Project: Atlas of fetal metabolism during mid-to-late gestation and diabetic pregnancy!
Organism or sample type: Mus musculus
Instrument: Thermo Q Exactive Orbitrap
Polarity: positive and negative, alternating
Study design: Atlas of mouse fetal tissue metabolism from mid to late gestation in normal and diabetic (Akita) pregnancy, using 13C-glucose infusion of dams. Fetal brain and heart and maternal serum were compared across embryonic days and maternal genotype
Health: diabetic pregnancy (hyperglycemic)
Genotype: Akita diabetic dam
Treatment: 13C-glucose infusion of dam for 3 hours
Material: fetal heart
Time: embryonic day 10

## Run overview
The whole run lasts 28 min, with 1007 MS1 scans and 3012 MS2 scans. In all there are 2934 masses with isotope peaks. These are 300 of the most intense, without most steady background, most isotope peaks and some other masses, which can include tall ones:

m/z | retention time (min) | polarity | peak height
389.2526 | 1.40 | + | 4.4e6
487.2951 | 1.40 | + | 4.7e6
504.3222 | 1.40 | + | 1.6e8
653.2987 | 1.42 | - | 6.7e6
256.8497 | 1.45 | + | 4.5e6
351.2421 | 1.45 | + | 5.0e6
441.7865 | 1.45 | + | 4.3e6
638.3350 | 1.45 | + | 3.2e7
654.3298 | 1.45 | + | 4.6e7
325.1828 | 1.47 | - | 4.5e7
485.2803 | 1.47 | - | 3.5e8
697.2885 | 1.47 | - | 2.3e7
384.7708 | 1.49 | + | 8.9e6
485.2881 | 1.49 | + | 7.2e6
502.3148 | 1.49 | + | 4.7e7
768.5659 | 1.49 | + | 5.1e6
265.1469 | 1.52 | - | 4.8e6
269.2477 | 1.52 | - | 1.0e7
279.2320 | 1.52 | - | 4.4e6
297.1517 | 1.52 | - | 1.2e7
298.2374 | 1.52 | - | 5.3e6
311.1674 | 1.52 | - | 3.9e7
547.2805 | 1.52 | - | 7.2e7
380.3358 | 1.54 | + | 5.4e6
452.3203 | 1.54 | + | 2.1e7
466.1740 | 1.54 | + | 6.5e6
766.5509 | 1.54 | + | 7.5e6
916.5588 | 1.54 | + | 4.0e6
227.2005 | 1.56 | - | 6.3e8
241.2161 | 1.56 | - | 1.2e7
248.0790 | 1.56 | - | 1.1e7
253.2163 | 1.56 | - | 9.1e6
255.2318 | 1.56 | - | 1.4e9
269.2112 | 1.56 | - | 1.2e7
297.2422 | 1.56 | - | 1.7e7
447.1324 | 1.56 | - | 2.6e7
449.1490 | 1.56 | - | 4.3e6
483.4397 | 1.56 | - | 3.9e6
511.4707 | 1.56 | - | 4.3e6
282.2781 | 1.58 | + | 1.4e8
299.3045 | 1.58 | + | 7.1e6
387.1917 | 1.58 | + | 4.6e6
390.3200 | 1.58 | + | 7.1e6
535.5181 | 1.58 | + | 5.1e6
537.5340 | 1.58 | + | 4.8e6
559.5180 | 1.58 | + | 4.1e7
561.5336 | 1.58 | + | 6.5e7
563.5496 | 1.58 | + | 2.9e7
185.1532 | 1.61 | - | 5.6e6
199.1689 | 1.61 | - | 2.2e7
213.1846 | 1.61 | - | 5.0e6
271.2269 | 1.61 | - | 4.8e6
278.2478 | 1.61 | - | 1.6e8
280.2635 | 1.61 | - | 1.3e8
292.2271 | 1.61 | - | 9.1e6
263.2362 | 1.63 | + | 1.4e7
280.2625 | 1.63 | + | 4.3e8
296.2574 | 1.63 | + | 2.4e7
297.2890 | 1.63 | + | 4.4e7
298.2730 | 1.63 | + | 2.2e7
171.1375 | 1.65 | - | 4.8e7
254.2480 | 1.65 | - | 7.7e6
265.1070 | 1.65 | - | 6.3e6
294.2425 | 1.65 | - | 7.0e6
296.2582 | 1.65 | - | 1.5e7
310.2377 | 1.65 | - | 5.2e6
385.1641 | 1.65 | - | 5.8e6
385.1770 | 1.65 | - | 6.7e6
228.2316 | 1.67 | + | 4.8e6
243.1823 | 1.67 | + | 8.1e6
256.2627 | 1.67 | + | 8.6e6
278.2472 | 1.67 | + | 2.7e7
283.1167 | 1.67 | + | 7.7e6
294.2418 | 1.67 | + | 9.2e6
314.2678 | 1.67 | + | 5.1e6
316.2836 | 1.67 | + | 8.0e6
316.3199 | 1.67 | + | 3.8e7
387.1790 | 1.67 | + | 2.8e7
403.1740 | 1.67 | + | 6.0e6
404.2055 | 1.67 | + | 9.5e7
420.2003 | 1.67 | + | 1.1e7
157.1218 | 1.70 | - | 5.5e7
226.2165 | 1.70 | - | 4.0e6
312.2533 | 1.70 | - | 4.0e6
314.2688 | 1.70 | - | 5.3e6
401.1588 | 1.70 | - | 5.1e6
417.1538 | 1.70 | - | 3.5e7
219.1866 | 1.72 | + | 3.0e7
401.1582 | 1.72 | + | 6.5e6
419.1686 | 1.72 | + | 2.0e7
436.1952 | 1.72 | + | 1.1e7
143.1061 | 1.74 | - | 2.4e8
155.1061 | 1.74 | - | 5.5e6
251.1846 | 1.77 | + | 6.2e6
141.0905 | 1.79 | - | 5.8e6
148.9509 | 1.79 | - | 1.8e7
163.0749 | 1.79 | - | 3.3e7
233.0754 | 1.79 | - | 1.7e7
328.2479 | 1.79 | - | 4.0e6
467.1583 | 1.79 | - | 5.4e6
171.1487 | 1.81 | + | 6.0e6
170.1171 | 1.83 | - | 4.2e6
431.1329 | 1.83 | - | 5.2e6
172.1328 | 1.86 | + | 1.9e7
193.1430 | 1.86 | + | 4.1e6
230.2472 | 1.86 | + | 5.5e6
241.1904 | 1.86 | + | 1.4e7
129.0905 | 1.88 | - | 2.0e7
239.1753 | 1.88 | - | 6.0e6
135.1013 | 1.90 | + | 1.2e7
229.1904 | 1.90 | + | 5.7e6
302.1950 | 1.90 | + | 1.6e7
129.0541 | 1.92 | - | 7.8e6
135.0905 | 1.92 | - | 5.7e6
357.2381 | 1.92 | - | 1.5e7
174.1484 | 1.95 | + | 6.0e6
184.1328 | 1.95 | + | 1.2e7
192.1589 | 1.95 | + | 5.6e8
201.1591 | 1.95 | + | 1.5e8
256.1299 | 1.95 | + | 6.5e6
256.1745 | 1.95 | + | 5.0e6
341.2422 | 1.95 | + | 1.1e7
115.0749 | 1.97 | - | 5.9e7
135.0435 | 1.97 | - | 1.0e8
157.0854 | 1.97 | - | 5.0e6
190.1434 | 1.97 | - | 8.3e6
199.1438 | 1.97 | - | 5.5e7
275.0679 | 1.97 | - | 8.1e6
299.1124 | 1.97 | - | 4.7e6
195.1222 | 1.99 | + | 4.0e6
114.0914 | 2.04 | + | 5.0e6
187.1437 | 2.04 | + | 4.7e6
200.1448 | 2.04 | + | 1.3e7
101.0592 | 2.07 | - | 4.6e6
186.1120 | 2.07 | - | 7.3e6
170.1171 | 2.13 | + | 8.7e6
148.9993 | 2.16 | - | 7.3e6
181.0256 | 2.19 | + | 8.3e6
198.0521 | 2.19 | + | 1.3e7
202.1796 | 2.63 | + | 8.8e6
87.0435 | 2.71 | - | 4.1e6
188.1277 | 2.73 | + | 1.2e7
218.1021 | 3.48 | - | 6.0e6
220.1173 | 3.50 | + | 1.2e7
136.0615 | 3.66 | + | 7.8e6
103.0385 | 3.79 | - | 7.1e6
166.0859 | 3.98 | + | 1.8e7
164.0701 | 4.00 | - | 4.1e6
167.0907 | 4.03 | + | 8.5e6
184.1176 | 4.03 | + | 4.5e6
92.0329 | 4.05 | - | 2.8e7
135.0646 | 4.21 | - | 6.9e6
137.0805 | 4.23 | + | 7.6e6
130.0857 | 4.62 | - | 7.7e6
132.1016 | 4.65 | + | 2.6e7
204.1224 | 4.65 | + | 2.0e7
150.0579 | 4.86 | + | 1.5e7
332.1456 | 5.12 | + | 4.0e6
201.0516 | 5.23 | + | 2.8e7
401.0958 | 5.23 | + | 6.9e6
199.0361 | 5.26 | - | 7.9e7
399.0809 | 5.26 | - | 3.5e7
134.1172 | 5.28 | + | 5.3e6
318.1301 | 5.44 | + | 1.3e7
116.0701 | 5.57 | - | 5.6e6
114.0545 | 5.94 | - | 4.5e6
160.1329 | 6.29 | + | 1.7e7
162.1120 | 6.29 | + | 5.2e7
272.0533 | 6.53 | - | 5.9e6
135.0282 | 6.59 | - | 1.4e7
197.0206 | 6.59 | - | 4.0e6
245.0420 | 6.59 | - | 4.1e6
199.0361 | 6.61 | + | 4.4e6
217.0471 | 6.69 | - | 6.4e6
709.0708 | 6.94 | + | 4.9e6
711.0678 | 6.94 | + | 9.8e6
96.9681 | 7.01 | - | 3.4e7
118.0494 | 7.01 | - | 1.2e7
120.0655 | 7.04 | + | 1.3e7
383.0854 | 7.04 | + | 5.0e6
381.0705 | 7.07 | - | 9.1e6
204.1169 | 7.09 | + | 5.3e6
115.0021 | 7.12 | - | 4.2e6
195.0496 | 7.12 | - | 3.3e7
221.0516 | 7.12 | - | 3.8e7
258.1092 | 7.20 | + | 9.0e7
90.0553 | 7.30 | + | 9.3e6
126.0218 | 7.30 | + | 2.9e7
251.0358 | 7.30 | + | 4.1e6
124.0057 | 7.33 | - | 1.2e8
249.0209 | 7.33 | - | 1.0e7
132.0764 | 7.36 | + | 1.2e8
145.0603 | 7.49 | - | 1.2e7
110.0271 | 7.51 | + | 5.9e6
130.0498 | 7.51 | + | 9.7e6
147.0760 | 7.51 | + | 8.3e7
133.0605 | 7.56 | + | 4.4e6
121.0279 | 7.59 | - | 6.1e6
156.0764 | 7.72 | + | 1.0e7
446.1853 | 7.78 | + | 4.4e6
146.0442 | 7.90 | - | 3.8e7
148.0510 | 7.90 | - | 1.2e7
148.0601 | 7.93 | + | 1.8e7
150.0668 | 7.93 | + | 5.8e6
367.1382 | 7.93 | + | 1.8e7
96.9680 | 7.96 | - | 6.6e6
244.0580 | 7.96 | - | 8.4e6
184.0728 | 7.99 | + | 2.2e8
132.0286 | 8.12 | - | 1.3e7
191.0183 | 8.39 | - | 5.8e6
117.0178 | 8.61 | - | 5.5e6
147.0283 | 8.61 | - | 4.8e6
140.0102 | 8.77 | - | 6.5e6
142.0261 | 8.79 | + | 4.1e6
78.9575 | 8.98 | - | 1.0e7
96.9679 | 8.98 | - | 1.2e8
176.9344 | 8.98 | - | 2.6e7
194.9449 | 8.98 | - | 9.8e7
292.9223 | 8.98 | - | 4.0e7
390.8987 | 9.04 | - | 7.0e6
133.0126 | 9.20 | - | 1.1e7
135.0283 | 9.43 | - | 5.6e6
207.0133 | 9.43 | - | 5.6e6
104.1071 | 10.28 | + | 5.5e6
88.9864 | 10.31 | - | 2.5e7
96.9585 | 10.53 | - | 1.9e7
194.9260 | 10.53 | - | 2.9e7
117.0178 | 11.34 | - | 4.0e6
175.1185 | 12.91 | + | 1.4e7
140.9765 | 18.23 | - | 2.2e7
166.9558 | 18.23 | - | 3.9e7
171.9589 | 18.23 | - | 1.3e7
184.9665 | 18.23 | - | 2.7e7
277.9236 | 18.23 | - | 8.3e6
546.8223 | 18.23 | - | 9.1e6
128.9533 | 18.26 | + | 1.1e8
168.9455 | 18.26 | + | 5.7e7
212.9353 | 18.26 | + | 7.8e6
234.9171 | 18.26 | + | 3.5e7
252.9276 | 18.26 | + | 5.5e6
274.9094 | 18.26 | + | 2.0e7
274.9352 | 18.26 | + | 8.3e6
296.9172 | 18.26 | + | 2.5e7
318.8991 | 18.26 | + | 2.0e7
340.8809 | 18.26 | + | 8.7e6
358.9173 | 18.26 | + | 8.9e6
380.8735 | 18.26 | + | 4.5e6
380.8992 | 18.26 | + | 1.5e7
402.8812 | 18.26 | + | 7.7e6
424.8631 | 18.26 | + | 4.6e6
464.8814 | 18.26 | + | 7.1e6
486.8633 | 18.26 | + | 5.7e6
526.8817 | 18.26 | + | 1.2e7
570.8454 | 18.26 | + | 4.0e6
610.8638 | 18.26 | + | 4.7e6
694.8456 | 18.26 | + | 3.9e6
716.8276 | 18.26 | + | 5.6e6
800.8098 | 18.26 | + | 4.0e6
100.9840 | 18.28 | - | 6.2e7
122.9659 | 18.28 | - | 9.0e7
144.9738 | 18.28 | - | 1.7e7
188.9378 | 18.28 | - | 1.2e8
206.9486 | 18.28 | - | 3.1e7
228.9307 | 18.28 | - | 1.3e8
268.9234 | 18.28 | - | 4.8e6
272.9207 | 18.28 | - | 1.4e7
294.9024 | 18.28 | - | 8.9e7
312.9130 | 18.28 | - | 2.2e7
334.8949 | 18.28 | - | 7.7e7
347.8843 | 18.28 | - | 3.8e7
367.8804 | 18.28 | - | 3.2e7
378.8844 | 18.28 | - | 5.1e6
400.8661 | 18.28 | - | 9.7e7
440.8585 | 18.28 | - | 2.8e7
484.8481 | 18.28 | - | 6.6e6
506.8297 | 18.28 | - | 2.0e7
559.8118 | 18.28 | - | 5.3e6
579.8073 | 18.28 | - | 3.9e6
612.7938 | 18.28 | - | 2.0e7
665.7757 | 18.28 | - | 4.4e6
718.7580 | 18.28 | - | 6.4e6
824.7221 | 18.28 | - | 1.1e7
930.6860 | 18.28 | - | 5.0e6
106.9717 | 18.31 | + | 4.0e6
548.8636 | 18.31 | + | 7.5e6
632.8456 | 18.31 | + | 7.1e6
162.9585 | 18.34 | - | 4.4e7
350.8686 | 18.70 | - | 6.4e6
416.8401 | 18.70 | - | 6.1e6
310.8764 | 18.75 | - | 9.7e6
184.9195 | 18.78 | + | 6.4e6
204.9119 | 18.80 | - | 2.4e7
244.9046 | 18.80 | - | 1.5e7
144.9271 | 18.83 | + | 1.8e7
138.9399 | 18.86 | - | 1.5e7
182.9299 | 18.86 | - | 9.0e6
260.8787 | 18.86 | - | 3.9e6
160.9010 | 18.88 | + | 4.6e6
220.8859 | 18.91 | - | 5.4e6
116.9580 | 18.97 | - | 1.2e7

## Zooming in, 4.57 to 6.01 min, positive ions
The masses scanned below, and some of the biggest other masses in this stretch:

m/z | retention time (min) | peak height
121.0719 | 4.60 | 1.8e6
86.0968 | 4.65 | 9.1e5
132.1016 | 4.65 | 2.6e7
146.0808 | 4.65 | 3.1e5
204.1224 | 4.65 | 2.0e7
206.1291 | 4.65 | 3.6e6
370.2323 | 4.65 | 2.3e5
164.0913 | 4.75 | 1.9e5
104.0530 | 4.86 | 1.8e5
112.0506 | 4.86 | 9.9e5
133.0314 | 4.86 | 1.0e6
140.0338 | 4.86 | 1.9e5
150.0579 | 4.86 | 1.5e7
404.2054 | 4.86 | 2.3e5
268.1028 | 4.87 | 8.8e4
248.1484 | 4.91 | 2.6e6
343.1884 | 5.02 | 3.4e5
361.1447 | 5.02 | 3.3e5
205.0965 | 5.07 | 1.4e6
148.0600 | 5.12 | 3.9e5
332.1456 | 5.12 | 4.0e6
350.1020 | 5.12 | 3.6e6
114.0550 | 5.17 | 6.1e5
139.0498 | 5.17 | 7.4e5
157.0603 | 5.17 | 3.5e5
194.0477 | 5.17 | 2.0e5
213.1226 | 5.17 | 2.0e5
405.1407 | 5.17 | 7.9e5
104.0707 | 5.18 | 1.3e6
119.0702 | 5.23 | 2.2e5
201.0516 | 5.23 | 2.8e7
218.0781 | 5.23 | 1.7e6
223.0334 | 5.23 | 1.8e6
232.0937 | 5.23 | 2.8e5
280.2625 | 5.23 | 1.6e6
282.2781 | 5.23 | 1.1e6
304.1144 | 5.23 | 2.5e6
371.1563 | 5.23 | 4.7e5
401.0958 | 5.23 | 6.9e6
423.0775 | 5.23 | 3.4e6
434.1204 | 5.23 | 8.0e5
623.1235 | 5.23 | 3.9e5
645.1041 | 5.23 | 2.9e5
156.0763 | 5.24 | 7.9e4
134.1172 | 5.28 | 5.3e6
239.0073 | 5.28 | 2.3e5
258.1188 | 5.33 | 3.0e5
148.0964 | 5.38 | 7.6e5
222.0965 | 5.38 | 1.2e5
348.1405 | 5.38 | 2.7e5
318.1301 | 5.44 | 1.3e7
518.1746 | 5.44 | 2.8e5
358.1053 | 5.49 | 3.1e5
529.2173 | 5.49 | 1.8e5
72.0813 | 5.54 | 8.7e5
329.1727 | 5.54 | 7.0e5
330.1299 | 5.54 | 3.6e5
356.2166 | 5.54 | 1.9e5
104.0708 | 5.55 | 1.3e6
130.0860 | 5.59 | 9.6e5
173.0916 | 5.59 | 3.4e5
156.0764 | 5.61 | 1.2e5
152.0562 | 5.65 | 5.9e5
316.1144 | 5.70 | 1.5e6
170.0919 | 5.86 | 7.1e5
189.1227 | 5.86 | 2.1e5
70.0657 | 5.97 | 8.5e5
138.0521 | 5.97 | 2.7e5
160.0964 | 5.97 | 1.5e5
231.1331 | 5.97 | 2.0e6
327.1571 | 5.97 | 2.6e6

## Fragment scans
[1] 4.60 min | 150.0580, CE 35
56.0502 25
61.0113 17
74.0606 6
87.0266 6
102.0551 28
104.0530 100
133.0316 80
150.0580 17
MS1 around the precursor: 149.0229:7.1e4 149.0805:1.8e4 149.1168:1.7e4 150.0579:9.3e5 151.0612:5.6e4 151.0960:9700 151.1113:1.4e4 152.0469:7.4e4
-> [M+H]+, C5H11NO2S, CSCCC(N)C(=O)O, Methionine [level 2].
Peak formulas, by exact mass:
  56.0502: C3H6N+
  61.0113: C2H5S+
  74.0606: C3H8NO+
  87.0266: C4H7S+
  102.0551: C4H8NO2+
  104.0530: C4H10NS+
  133.0316: C5H9O2S+
  150.0580: C5H12NO2S+ precursor

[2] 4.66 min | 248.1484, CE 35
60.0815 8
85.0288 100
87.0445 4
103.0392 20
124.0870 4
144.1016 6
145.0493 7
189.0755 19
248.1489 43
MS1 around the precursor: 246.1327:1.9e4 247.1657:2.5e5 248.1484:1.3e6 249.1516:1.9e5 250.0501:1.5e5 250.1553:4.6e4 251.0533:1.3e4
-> CAR 4:0;O, C11H21NO5, [M+H]+ (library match). The places of the oxygens and of any double bond are not determined.
Peak formulas, by exact mass:
  60.0815: C3H10N+
  85.0288: C4H5O2+
  103.0392: C4H7O3+
  144.1016: C7H14NO2+
  189.0755: C8H13O5+
  248.1489: C11H22NO5+ precursor

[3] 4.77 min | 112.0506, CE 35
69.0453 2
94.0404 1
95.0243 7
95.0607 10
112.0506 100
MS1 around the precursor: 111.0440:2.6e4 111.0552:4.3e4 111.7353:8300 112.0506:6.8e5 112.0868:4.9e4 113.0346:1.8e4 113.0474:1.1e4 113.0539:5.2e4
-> Composition C4H6N3O+; not identified further.

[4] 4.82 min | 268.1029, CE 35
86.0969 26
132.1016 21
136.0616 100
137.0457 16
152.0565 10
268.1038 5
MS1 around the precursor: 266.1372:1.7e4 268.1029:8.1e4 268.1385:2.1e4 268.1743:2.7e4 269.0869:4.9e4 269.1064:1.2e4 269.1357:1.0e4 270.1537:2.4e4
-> Likely Adenosine, Nc1ncnc2c1ncn2C1OC(CO)C(O)C1O (C10H13N5O4, [M+H]+).
Peak formulas, by exact mass:
  136.0616: C5H6N5+ protonated adenine
  137.0457: C5H5N4O+
  152.0565: C5H6N5O+
  268.1038: C10H14N5O4+ precursor
Ranked candidates for C10H13N5O4 [M+H]+:
  Adenosine, Nc1ncnc2c1ncn2C1OC(CO)C(O)C1O (82%)
  not listed (18%)

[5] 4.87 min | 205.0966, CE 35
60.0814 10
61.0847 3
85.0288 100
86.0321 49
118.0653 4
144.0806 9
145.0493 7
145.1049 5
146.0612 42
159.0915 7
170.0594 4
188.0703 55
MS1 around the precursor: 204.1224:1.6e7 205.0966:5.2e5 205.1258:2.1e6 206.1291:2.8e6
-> Likely Tryptophan, NC(Cc1c[nH]c2ccccc12)C(=O)O (C11H12N2O2, [M+H]+). Likely class: Indoles and derivatives. The spectrum may be mixed.
Peak formulas, by exact mass:
  85.0288: C4H5O2+
  144.0806: C10H10N+
  159.0915: C10H11N2+ tryptophan immonium
  188.0703: C11H10NO2+
Ranked candidates for C11H12N2O2 [M+H]+:
  Tryptophan, NC(Cc1c[nH]c2ccccc12)C(=O)O (80%)
  not listed (20%)

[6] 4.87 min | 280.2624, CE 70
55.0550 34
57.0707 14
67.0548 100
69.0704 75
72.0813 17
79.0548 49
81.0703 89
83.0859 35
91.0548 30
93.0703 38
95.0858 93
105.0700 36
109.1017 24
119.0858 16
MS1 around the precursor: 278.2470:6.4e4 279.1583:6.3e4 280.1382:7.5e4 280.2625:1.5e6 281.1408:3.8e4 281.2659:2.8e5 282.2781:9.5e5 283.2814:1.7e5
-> Formula candidates: C18H34NO+ 0.84. Assuming C18H34NO+: fragments: 119.0858 C9H11+, 109.1017 C8H13+, 105.0700 C8H9+, 95.0858 C7H11+, 93.0703 C7H9+, 91.0548 C7H7+, 83.0859 C6H11+, 81.0703 C6H9+, 79.0548 C6H7+, 72.0813 C4H10N+, 69.0704 C5H9+, 67.0548 C5H7+, 57.0707 C4H9+, 55.0550 C4H7+. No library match.

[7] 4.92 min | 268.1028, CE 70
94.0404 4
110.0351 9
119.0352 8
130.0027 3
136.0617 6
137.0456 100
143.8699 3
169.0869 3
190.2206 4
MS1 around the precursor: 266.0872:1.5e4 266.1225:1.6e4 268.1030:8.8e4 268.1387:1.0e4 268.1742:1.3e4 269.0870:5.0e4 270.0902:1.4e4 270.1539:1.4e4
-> Tentatively Adenosine, Nc1ncnc2c1ncn2C1OC(CO)C(O)C1O or a related isomer (C10H13N5O4, [M+H]+).
Peak formulas, by exact mass:
  110.0351: C4H4N3O+
  119.0352: C5H3N4+
  136.0617: C5H6N5+
  137.0456: C5H5N4O+
Ranked candidates for C10H13N5O4 [M+H]+:
  Adenosine, Nc1ncnc2c1ncn2C1OC(CO)C(O)C1O (37%)
  not listed (63%)

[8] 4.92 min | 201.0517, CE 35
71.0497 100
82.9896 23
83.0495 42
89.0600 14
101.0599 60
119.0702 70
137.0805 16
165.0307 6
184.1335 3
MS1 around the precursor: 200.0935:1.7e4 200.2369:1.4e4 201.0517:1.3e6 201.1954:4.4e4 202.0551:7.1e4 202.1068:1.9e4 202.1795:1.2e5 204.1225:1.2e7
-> Likely OCC(CO)(CO)COP(O)O (C5H13O6P, [M+H]+).
Peak formulas, by exact mass:
  71.0497: C4H7O+
  82.9896: H4O3P+
  83.0495: C5H7O+
  89.0600: C4H9O2+
  101.0599: C5H9O2+
  119.0702: C5H11O3+
  165.0307: C5H10O4P+
Ranked candidates for C5H13O6P [M+H]+:
  OCC(CO)(CO)COP(O)O (72%)
  not listed (28%)

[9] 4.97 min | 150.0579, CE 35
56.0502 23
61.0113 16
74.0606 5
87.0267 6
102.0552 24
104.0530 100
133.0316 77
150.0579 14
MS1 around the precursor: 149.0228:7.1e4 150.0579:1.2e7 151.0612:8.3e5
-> Level 2: Methionine | C5H11NO2S | [M+H]+ | CSCCC(N)C(=O)O.
Peak formulas, by exact mass:
  56.0502: C3H6N+
  61.0113: C2H5S+
  74.0606: C3H8NO+
  87.0267: C4H7S+
  102.0552: C4H8NO2+
  104.0530: C4H10NS+
  133.0316: C5H9O2S+
  150.0579: C5H12NO2S+ precursor

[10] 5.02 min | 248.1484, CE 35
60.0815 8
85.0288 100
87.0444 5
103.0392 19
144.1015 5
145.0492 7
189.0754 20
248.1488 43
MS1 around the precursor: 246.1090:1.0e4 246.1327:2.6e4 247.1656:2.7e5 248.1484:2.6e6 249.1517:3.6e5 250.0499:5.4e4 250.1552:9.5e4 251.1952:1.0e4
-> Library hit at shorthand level: CAR 4:0;O | C11H21NO5 | [M+H]+. Only the carbons, unsaturation and extra oxygens of the chain are known.
Peak formulas, by exact mass:
  60.0815: C3H10N+
  85.0288: C4H5O2+
  103.0392: C4H7O3+
  144.1015: C7H14NO2+
  189.0754: C8H13O5+
  248.1488: C11H22NO5+ precursor

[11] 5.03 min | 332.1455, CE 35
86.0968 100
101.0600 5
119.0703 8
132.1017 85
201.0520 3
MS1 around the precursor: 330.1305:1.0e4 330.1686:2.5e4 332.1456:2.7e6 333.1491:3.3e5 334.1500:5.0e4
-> Low-mass fragments fit 119.0703 C5H11O3+, 86.0968 C5H12N+. Commonly read as 86.0968 (leucine or isoleucine immonium), though other structures fit. Formula candidates: C11H27NO8P+ 0.28; C13H22N3O7+ 0.14. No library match.

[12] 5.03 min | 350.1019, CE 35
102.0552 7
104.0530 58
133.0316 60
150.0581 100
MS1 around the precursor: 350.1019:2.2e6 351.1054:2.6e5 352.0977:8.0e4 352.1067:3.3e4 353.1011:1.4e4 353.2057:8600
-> Low-mass fragments fit 102.0552 C4H8NO2+. Formula candidates: C15H21NNaO5S+ 0.13; C10H25NO8PS+ 0.11. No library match.

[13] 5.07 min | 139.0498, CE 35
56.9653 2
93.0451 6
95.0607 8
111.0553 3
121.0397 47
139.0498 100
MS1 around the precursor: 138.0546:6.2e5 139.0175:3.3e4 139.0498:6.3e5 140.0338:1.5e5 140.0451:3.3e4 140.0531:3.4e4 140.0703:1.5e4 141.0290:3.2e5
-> Likely Urocanic acid, O=C(O)C=Cc1cnc[nH]1 or a close isomer (C6H6N2O2, [M+H]+). Likely class: Azoles.
Peak formulas, by exact mass:
  93.0451: C5H5N2+
  95.0607: C5H7N2+
  111.0553: C5H7N2O+
  121.0397: C6H5N2O+
  139.0498: C6H7N2O2+ precursor
Ranked candidates for C6H6N2O2 [M+H]+:
  Urocanic acid, O=C(O)C=Cc1cnc[nH]1 (46%)
  not listed (54%)

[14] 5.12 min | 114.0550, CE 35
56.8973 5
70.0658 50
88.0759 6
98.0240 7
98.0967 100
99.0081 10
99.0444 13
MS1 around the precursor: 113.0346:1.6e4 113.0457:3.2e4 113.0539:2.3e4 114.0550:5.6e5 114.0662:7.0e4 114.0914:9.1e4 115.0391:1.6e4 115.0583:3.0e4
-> Mass differences fit CO2 to 70.0658. Low-mass fragments fit 99.0444 C5H7O2+, 98.0240 C4H4NO2+, 70.0658 C4H8N+. Commonly read as 70.0658 (proline immonium), though other structures fit. No confident formula. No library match.

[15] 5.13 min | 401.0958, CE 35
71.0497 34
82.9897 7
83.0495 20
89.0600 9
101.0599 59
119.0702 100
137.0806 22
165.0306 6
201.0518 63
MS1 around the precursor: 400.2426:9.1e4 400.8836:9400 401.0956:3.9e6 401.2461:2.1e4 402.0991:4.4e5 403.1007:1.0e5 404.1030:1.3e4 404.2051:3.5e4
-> This mass peaks at the same time as that of scan 8, and the two masses fit one molecule, C5H13O6P, as [M+H]+ there and [2M+H]+ here. So this ion is probably C10H27O12P2+.
Peak formulas, by exact mass:
  71.0497: C4H7O+
  82.9897: H4O3P+
  83.0495: C5H7O+
  89.0600: C4H9O2+
  101.0599: C5H9O2+
  119.0702: C5H11O3+
  137.0806: C5H13O4+
  165.0306: C5H10O4P+
  201.0518: C5H14O6P+

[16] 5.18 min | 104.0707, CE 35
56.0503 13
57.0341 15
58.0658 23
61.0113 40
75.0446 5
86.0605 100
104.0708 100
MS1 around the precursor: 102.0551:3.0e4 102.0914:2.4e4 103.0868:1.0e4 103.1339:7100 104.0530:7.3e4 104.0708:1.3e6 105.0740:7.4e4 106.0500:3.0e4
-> [M+H]+ of C4H9NO2; best candidate, uncertain: 3-aminoisobutanoic acid, CC(CN)C(=O)O.
Peak formulas, by exact mass:
  56.0503: C3H6N+
  57.0341: C3H5O+
  58.0658: C3H8N+
  75.0446: C3H7O2+
  86.0605: C4H8NO+
  104.0708: C4H10NO2+ precursor
Ranked candidates for C4H9NO2 [M+H]+:
  3-aminoisobutanoic acid, CC(CN)C(=O)O (61%)
  not listed (39%)

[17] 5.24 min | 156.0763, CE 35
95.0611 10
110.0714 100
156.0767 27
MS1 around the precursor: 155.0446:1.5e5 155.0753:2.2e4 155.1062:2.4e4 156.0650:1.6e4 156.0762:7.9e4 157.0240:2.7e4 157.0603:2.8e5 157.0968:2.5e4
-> histidine, NC(Cc1c[nH]cn1)C(=O)O; C6H9N3O2, [M+H]+. No standard was run. Likely class: Carboxylic acids and derivatives.
Peak formulas, by exact mass:
  95.0611: C5H7N2+
  110.0714: C5H8N3+ histidine immonium
  156.0767: C6H10N3O2+ precursor
Ranked candidates for C6H9N3O2 [M+H]+:
  histidine, NC(Cc1c[nH]cn1)C(=O)O (95%)
  not listed (5%)

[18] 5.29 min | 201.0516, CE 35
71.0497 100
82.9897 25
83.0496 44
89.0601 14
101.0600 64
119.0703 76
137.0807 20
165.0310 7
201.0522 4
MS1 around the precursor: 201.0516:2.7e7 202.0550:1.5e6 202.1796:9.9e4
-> Likely OCC(CO)(CO)COP(O)O (C5H13O6P, [M+H]+).
Peak formulas, by exact mass:
  71.0497: C4H7O+
  82.9897: H4O3P+
  83.0496: C5H7O+
  89.0601: C4H9O2+
  101.0600: C5H9O2+
  119.0703: C5H11O3+
  165.0310: C5H10O4P+
  201.0522: C5H14O6P+ precursor
Ranked candidates for C5H13O6P [M+H]+:
  OCC(CO)(CO)COP(O)O (72%)
  not listed (28%)

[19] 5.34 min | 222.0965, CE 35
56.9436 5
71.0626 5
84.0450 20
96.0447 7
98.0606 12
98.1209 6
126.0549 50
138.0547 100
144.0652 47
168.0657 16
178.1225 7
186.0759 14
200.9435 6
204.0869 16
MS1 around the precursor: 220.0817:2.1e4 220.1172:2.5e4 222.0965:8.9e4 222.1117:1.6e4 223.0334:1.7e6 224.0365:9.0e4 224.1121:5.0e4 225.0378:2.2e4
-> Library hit: N-acetylglucosamine; C8H15NO6; [M+H]+; CC(O)=NC1C(O)OC(CO)C(O)C1O. The isomer N-Acetyl-D-Mannosamine (CC(O)=NC(C=O)C(O)C(O)C(O)CO) fits about as well.
Peak formulas, by exact mass:
  84.0450: C4H6NO+
  96.0447: C5H6NO+
  98.0606: C5H8NO+
  126.0549: C6H8NO2+
  138.0547: C7H8NO2+
  144.0652: C6H10NO3+
  168.0657: C8H10NO3+
  186.0759: C8H12NO4+
  204.0869: C8H14NO5+

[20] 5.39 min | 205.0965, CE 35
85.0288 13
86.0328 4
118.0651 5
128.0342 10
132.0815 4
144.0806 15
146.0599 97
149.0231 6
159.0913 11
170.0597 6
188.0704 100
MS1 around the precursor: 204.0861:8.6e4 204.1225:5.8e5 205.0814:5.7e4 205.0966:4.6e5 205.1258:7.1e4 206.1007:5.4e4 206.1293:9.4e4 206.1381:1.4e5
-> [M+H]+ of Tryptophan (C11H12N2O2); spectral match. [nH]1cc(CC(N)C(=O)O)c2ccccc12 Alternative with the same formula: O=C(O)CNCc1c[nH]c2ccccc12.
Peak formulas, by exact mass:
  118.0651: C8H8N+
  132.0815: C9H10N+
  144.0806: C10H10N+
  146.0599: C9H8NO+
  159.0913: C10H11N2+
  170.0597: C11H8NO+
  188.0704: C11H10NO2+

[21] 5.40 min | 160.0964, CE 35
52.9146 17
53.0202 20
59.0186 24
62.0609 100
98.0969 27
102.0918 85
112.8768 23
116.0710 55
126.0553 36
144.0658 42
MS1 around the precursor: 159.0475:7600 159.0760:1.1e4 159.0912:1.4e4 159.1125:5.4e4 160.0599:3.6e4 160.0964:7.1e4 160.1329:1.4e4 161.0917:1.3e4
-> Tentative composition C7H14NO3+.
Peak formulas, by exact mass:
  62.0609: C2H8NO+
  98.0969: C6H12N+
  102.0918: C5H12NO+
  116.0710: C5H10NO2+
  126.0553: C6H8NO2+
  144.0658: C6H10NO3+
Ranked candidates for C7H13NO3 [M+H]+:
  CC(=O)CCC(=O)OCCN (in silico) (14%)
  not listed (86%)

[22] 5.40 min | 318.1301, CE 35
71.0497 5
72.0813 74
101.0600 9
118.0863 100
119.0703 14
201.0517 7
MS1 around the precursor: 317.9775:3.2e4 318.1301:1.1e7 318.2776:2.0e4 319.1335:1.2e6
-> Formula candidates: C10H25NO8P+ 0.66; C12H20N3O7+ 0.13. The first would be C10H24NO8P as [M+H]+. Assuming C10H25NO8P+: fragments: 201.0517 C5H14O6P+, 119.0703 C5H11O3+, 118.0863 C5H12NO2+, 101.0600 C5H9O2+, 72.0813 C4H10N+, 71.0497 C4H7O+. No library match.

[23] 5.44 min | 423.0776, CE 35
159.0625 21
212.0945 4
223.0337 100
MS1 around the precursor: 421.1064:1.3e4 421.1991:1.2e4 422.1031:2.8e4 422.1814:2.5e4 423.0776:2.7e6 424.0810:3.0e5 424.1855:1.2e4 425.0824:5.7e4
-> This mass peaks at the same time as that of scan 8, and the two masses fit one molecule, C5H13O6P, as [M+H]+ there and [2M+Na]+ here. The ion is then C10H26NaO12P2+.
Peak formulas, by exact mass:
  159.0625: C5H12NaO4+
  223.0337: C5H13NaO6P+

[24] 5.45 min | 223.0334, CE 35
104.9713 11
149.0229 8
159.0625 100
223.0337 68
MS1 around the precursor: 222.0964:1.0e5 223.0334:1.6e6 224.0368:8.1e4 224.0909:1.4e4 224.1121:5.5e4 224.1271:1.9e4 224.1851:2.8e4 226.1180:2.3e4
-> This mass peaks at the same time as that of scan 8, and the two masses fit one molecule, C5H13O6P, as [M+H]+ there and [M+Na]+ here. So this ion is probably C5H13NaO6P+.

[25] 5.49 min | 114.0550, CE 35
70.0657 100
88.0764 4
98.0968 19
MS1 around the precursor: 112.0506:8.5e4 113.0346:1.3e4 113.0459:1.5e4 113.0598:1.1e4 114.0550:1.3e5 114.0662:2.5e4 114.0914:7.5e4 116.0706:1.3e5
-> Composition C5H8NO2+; not identified further.
Peak formulas, by exact mass:
  70.0657: C4H8N+
Ranked candidates for C5H7NO2 [M+H]+:
  3,4-Dihydro-2H-pyrrole-5-carboxylic acid, O=C(O)C1=NCCC1 (10%)
  not listed (90%)

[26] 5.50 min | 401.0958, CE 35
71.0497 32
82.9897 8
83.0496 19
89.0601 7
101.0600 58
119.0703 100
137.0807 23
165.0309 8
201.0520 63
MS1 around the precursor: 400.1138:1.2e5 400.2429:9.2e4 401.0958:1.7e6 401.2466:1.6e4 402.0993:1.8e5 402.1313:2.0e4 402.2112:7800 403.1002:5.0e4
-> This mass peaks at the same time as that of scan 8, and the two masses fit one molecule, C5H13O6P, as [M+H]+ there and [2M+H]+ here. So this ion is probably C10H27O12P2+.
Peak formulas, by exact mass:
  71.0497: C4H7O+
  82.9897: H4O3P+
  83.0496: C5H7O+
  89.0601: C4H9O2+
  101.0600: C5H9O2+
  119.0703: C5H11O3+
  137.0807: C5H13O4+
  165.0309: C5H10O4P+
  201.0520: C5H14O6P+

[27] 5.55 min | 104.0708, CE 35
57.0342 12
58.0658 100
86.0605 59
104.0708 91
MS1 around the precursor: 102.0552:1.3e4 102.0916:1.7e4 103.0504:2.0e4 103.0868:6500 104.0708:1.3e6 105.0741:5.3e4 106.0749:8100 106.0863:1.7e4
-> Likely 3-aminoisobutanoic acid, CC(CN)C(=O)O (C4H9NO2, [M+H]+).
Peak formulas, by exact mass:
  57.0342: C3H5O+
  58.0658: C3H8N+
  86.0605: C4H8NO+
  104.0708: C4H10NO2+ precursor
Ranked candidates for C4H9NO2 [M+H]+:
  3-aminoisobutanoic acid, CC(CN)C(=O)O (70%)
  not listed (30%)

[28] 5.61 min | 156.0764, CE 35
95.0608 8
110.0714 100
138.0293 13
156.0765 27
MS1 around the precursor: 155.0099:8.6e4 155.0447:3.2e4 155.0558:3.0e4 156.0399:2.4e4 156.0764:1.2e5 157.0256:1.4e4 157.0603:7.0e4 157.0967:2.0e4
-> Likely histidine, NC(Cc1c[nH]cn1)C(=O)O (C6H9N3O2, [M+H]+).
Peak formulas, by exact mass:
  95.0608: C5H7N2+
  110.0714: C5H8N3+ histidine immonium
  156.0765: C6H10N3O2+ precursor
Ranked candidates for C6H9N3O2 [M+H]+:
  histidine, NC(Cc1c[nH]cn1)C(=O)O (75%)
  not listed (25%)

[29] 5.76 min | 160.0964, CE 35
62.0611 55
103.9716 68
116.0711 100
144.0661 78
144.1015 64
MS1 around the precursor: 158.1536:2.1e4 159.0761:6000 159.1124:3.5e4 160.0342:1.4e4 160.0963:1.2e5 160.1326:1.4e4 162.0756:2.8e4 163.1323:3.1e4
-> Likely formula C7H13NO3 ([M+H]+, ion C7H14NO3+).

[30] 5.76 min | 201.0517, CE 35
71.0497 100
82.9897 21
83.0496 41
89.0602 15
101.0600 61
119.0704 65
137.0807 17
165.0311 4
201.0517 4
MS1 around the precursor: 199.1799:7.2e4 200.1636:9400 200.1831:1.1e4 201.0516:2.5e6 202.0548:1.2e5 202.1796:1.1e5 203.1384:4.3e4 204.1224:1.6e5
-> Likely OCC(CO)(CO)COP(O)O (C5H13O6P, [M+H]+).
Peak formulas, by exact mass:
  71.0497: C4H7O+
  82.9897: H4O3P+
  83.0496: C5H7O+
  89.0602: C4H9O2+
  101.0600: C5H9O2+
  119.0704: C5H11O3+
  165.0311: C5H10O4P+
  201.0517: C5H14O6P+ precursor
Ranked candidates for C5H13O6P [M+H]+:
  OCC(CO)(CO)COP(O)O (72%)
  not listed (28%)

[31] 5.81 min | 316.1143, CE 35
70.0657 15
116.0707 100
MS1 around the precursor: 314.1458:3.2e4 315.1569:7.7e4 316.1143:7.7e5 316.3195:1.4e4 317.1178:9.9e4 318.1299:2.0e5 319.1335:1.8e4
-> Formula candidates: C10H23NO8P+ 0.63; C12H18N3O7+ 0.11. The first would be C10H22NO8P as [M+H]+. Assuming C10H23NO8P+: fragments: 116.0707 C5H10NO2+, 70.0657 C4H8N+. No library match.

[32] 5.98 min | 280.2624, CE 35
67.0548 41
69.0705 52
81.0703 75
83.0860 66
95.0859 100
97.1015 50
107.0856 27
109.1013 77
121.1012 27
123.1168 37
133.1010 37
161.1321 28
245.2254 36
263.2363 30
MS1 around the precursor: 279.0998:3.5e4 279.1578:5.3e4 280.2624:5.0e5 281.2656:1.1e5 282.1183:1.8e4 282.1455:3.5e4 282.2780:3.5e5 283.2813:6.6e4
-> A weak lead: FA 18:2 amide, C18H33NO, [M+H]+.
Peak formulas, by exact mass:
  67.0548: C5H7+
  69.0705: C5H9+
  81.0703: C6H9+
  83.0860: C6H11+
  95.0859: C7H11+
  97.1015: C7H13+
  107.0856: C8H11+
  109.1013: C8H13+
  121.1012: C9H13+
  123.1168: C9H15+
  133.1010: C10H13+
  245.2254: C18H29+
  263.2363: C18H31O+

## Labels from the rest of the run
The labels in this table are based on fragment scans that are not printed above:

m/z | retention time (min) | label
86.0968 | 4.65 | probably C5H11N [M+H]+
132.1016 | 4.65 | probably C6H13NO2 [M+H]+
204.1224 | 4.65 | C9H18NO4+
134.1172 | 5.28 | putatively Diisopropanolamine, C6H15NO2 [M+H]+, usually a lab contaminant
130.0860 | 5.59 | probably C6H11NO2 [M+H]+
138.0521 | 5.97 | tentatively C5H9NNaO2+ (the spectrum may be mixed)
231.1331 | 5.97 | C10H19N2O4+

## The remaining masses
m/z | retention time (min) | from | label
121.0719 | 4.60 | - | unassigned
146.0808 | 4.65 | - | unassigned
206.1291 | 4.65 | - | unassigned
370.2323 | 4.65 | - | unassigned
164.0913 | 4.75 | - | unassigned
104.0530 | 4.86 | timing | probably an in-source fragment of the molecule that gives 150.0579 (putatively Methionine)
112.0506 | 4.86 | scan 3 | probably C4H6N3O+
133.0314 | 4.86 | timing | probably [M+H-NH3]+ of the molecule that gives 150.0579 (putatively Methionine)
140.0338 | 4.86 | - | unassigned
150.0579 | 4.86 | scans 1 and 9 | putatively Methionine, C5H11NO2S [M+H]+
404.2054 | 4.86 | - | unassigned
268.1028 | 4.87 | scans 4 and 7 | likely Adenosine, C10H13N5O4 [M+H]+
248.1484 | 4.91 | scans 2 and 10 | putatively CAR 4:0;O, C11H21NO5 [M+H]+
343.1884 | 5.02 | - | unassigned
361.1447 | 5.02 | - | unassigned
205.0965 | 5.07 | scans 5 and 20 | likely Tryptophan, C11H12N2O2 [M+H]+ (the spectrum may be mixed)
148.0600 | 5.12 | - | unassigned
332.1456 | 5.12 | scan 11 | unassigned
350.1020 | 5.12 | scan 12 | unassigned
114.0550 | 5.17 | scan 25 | C5H8NO2+
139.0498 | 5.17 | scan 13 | likely Urocanic acid or an isomer, C6H6N2O2 [M+H]+
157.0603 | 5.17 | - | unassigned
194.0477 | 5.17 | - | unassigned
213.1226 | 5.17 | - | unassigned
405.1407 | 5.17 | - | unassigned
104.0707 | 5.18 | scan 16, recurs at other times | tentatively 3-aminoisobutanoic acid, C4H9NO2 [M+H]+ (perhaps background, or a peak's tail)
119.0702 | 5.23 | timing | probably an in-source fragment of the molecule that gives 201.0516 (likely OCC(CO)(CO)COP(O)O), usually a lab contaminant
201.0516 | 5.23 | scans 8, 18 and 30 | likely OCC(CO)(CO)COP(O)O, C5H13O6P [M+H]+, usually a lab contaminant
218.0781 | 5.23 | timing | probably [M+NH4]+ of the molecule that gives 201.0516 (likely OCC(CO)(CO)COP(O)O), usually a lab contaminant
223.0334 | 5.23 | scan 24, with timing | probably [M+Na]+ of the molecule that gives 201.0516 (likely OCC(CO)(CO)COP(O)O), usually a lab contaminant
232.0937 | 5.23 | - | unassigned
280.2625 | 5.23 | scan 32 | tentatively FA 18:2 amide, C18H33NO [M+H]+
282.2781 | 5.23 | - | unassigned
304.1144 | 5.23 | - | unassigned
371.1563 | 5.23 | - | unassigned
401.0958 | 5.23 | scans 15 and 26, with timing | probably [2M+H]+ of the molecule that gives 201.0516 (likely OCC(CO)(CO)COP(O)O), usually a lab contaminant
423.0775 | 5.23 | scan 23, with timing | probably [2M+Na]+ of the molecule that gives 201.0516 (likely OCC(CO)(CO)COP(O)O), usually a lab contaminant
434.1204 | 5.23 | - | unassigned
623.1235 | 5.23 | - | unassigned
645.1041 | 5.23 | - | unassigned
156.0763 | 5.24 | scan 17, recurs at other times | histidine, C6H9N3O2 [M+H]+ (perhaps background, or a peak's tail)
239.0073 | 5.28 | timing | probably [M+K]+ of the molecule that gives 201.0516 (likely OCC(CO)(CO)COP(O)O), usually a lab contaminant
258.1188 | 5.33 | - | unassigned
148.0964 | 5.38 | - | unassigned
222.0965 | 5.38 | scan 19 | putatively N-acetylglucosamine or an isomer, C8H15NO6 [M+H]+
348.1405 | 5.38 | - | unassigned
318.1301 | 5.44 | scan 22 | unassigned
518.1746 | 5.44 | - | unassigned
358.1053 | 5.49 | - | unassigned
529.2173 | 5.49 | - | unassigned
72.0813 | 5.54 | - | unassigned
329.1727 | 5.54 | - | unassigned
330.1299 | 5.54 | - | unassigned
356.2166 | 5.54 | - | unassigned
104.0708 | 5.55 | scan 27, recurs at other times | likely 3-aminoisobutanoic acid, C4H9NO2 [M+H]+ (perhaps background, or a peak's tail)
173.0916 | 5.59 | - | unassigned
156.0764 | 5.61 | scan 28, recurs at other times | likely histidine, C6H9N3O2 [M+H]+ (perhaps background, or a peak's tail)
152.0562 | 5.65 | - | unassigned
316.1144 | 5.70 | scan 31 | unassigned
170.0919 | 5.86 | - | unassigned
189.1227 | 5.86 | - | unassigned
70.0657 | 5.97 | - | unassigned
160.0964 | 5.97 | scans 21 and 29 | probably C7H13NO3 [M+H]+
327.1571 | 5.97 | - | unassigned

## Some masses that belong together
- At 4.86 min, 3 masses probably come from one molecule, putatively Methionine (C5H11NO2S): 150.0579 [M+H]+, 133.0314 [M+H-NH3]+ and 104.0530 fragment.
- At 5.23 min, 7 masses probably come from one molecule, likely OCC(CO)(CO)COP(O)O (C5H13O6P), usually a lab contaminant: 201.0516 [M+H]+, 223.0334 [M+Na]+, 218.0781 [M+NH4]+, 239.0073 [M+K]+, 401.0958 [2M+H]+, 423.0775 [2M+Na]+ and 119.0702 fragment.